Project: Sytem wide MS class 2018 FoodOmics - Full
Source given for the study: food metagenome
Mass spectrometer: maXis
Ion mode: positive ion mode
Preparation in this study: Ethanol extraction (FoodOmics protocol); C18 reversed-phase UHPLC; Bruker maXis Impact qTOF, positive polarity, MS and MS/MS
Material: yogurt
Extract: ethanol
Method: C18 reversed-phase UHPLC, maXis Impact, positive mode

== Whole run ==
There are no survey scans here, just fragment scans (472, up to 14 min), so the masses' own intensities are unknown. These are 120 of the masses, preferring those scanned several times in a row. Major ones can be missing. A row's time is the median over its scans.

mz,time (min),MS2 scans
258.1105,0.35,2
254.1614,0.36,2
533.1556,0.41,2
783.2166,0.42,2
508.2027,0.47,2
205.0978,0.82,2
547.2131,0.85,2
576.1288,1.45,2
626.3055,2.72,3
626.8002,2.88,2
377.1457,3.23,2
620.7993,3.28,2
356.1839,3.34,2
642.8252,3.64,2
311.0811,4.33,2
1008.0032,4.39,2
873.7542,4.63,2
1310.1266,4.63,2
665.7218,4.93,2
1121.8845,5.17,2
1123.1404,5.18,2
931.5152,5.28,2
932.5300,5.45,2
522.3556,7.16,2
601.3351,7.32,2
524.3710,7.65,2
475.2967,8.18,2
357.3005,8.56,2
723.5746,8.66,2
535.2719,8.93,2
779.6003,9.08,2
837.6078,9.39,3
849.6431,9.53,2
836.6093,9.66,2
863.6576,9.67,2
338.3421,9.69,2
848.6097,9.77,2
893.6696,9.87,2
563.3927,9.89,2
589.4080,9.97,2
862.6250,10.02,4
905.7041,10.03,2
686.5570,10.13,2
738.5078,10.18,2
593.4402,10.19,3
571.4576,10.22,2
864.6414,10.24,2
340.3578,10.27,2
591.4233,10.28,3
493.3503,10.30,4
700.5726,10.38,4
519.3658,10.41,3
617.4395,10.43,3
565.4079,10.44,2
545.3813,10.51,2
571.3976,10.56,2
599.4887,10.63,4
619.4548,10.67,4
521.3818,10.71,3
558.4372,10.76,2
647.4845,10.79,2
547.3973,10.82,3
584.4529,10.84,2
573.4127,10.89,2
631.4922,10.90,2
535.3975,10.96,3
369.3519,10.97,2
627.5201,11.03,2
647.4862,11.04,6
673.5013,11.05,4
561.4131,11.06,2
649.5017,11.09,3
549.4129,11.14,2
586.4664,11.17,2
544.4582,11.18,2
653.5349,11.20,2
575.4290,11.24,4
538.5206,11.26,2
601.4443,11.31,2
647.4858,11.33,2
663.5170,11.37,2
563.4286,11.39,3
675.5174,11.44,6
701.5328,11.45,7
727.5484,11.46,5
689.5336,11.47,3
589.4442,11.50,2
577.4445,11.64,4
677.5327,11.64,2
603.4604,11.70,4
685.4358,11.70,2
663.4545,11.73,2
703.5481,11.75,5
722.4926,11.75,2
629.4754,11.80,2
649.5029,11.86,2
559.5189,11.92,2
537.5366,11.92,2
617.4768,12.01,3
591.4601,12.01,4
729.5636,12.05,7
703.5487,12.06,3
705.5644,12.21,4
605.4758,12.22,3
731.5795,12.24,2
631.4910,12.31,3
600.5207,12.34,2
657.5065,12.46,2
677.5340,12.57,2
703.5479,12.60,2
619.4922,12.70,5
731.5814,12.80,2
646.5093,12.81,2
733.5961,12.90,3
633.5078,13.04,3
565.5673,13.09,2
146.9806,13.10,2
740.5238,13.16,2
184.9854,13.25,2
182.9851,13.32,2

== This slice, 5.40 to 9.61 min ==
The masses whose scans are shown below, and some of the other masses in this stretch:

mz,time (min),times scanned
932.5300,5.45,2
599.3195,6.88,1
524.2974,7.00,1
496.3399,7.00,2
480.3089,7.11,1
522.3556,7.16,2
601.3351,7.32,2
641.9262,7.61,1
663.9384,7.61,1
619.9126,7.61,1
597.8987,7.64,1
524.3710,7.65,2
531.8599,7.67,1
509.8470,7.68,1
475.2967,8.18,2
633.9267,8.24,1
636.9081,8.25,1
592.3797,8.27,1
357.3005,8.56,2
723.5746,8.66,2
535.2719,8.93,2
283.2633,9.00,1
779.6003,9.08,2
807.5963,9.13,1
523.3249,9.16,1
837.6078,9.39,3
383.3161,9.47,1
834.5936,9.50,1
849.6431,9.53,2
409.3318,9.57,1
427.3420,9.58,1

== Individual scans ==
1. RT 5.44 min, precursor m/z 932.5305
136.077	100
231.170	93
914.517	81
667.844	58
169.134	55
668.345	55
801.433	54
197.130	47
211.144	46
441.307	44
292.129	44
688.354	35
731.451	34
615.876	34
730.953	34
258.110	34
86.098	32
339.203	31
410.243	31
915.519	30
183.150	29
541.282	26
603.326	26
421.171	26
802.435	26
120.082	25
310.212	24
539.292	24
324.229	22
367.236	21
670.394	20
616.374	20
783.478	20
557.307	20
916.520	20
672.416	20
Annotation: Small ions: 169.134 C9H17N2O+, 136.077 C8H10NO+. Possible markers: 136.077 (tyrosine immonium). No formula scored well. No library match.

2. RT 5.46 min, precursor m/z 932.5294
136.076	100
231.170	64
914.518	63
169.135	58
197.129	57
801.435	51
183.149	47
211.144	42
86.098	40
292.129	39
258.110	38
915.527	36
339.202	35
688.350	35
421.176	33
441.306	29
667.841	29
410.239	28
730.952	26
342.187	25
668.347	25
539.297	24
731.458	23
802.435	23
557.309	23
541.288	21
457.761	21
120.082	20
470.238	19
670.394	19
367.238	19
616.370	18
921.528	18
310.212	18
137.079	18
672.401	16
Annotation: Small ions: 120.082 C8H10N+. Possible markers: 120.082 (phenylalanine immonium). No formula scored well. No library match.

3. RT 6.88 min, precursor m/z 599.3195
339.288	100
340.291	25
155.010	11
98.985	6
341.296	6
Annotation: Tentative composition C27H52O12P+. Another ion of the same compound would help confirm this.

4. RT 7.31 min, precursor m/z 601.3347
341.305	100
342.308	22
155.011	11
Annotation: Likely the lipid LPI 18:0 (C27H53O12P, [M+H]+).
Peak assignments:
- m/z 155.011 C3H8O5P+
- m/z 341.305 C21H41O3+

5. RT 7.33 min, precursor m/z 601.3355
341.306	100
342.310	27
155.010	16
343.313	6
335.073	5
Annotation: Likely the lipid LPI 18:0 (C27H53O12P, [M+H]+).
Peak assignments:
- m/z 155.010 C3H8O5P+
- m/z 341.306 C21H41O3+

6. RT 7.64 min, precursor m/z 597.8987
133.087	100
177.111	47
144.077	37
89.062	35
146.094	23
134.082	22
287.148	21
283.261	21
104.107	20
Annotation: Small ions: 144.077 C5H10N3O2+, 134.082 C5H12NO3+, 104.107 C5H14NO+. Possible markers: 104.107 (choline). No formula scored well. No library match.

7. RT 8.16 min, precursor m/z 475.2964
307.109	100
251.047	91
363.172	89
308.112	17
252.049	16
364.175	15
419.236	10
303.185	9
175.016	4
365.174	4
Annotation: Tentative composition C25H44N2NaO3S+. Another ion of the same compound would help confirm this.
Peak assignments:
- m/z 307.109 C13H20N2NaO3S+
- m/z 363.172 C17H28N2NaO3S+
- m/z 419.236 C21H36N2NaO3S+ (loss of C4H8)

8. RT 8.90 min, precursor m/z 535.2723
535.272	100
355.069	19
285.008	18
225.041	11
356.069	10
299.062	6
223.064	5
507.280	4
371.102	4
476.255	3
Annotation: Likely siloxane background ion.

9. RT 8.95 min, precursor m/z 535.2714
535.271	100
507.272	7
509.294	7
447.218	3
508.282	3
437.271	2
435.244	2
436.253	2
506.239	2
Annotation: Likely siloxane background ion. A better scan would help confirm this.

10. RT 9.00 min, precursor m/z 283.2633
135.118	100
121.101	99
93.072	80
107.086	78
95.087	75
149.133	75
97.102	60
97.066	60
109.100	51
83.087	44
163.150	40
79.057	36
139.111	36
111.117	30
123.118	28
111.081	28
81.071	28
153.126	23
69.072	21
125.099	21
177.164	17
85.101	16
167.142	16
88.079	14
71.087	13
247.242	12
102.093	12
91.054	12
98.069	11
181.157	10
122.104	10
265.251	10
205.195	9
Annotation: Mass differences fit 2 H2O to 247.242. Small ions: 111.081 C7H11O+, 85.101 C6H13+. No formula scored well. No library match.

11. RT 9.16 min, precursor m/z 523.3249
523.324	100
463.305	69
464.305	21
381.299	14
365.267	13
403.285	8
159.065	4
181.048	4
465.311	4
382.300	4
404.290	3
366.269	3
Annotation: Tentatively 2,3-diacetyloxypropyl 12-acetyloxyoctadecanoate, CCCCCCC(CCCCCCCCCCC(=O)OCC(COC(C)=O)OC(C)=O)OC(C)=O or a related isomer (C27H48O8, [M+Na]+).
Peak assignments:
- m/z 159.065 C7H11O4+
- m/z 181.048 C7H10NaO4+
- m/z 365.267 C20H38NaO4+
- m/z 381.299 C21H42NaO4+
- m/z 463.305 C25H44NaO6+ (loss of C2H4O2)
- m/z 523.324 C27H48NaO8+ (precursor)
Chance of each structure for C27H48O8 [M+Na]+:
- 0.37 2,3-diacetyloxypropyl 12-acetyloxyoctadecanoate, CCCCCCC(CCCCCCCCCCC(=O)OCC(COC(C)=O)OC(C)=O)OC(C)=O
- 0.07 1,3-diacetyloxypropan-2-yl 12-acetyloxyoctadecanoate, CCCCCCC(CCCCCCCCCCC(=O)OC(COC(C)=O)COC(C)=O)OC(C)=O
- 0.06 CCCCCCCC(CCCCCCCCCC(=O)OCC(COC(C)=O)OC(C)=O)OC(C)=O
- 0.03 2,3-diacetyloxypropyl 3-acetyloxyoctadecanoate, CCCCCCCCCCCCCCCC(CC(=O)OCC(COC(C)=O)OC(C)=O)OC(C)=O
- 0.47 something else

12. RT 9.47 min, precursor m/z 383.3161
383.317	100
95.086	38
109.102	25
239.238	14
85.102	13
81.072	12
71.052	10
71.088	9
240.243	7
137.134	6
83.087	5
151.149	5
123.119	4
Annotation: Tentative formulas, best first: C23H43O4+ 0.81. Top candidate: [M+H]+ of C23H42O4. Under C23H43O4+: assigned ions: 239.238 C16H31O+, 151.149 C11H19+, 137.134 C10H17+, 109.102 C8H13+, 95.086 C7H11+, 85.102 C6H13+, 83.087 C6H11+. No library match.

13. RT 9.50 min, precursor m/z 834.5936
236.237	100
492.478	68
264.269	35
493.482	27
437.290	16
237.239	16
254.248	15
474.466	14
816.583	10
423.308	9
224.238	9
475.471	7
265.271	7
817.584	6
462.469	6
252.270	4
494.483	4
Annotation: Likely formula C44H83NO13 ([M+H]+, ion C44H84NO13+). Class: Sphingolipids.
Peak assignments:
- m/z 224.238 C15H30N+
- m/z 236.237 C16H30N+
- m/z 252.270 C17H34N+
- m/z 264.269 C18H34N+
- m/z 423.308 C32H39+
- m/z 437.290 C25H41O6+
- m/z 462.469 C31H60NO+
- m/z 492.478 C32H62NO2+

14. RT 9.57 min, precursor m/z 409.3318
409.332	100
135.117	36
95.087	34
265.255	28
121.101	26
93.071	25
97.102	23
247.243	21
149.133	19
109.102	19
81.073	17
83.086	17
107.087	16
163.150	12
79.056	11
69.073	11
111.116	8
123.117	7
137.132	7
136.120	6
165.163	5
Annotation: Tentative composition C25H45O4+.
Peak assignments:
- m/z 83.086 C6H11+
- m/z 93.071 C7H9+
- m/z 97.102 C7H13+
- m/z 109.102 C8H13+
- m/z 121.101 C9H13+
- m/z 123.117 C9H15+
- m/z 135.117 C10H15+
- m/z 137.132 C10H17+
- m/z 149.133 C11H17+
- m/z 247.243 C18H31+
- m/z 409.332 C25H45O4+ (precursor)

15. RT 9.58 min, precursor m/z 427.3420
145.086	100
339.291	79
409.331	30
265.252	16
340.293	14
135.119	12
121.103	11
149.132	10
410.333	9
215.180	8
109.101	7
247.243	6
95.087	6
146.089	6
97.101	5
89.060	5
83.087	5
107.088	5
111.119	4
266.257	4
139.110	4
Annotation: Tentative composition C25H47O5+.
Peak assignments:
- m/z 97.101 C7H13+
- m/z 109.101 C8H13+
- m/z 121.103 C9H13+
- m/z 145.086 C7H13O3+
- m/z 149.132 C11H17+
- m/z 215.180 C16H23+
- m/z 247.243 C18H31+
- m/z 339.291 C21H39O3+ (loss of C4H8O2)
- m/z 409.331 C25H45O4+ (loss of H2O)

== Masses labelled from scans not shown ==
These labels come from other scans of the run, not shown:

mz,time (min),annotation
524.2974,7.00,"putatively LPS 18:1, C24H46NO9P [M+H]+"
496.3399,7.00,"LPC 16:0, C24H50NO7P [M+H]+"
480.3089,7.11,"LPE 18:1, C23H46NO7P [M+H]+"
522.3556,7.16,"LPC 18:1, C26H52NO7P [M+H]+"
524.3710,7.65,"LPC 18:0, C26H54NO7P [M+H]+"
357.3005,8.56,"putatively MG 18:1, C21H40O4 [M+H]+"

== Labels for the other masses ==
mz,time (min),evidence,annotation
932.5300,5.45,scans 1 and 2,no label
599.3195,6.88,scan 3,tentatively C27H52O12P+
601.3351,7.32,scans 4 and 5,"likely LPI 18:0, C27H53O12P [M+H]+"
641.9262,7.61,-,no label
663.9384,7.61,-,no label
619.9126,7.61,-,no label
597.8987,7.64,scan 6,no label
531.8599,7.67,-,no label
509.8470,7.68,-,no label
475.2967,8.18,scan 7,tentatively C25H44N2NaO3S+
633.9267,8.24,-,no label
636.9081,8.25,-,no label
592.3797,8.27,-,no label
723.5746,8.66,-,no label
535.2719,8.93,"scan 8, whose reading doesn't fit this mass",no label
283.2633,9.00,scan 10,no label
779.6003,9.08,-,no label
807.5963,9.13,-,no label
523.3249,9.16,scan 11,"tentatively 2,3-diacetyloxypropyl 12-acetyloxyoctadecanoate or an isomer, C27H48O8 [M+Na]+"
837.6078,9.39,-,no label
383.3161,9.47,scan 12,no label
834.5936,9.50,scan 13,probably C44H83NO13 [M+H]+
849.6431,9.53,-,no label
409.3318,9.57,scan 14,tentatively C25H45O4+
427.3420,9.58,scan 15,tentatively C25H47O5+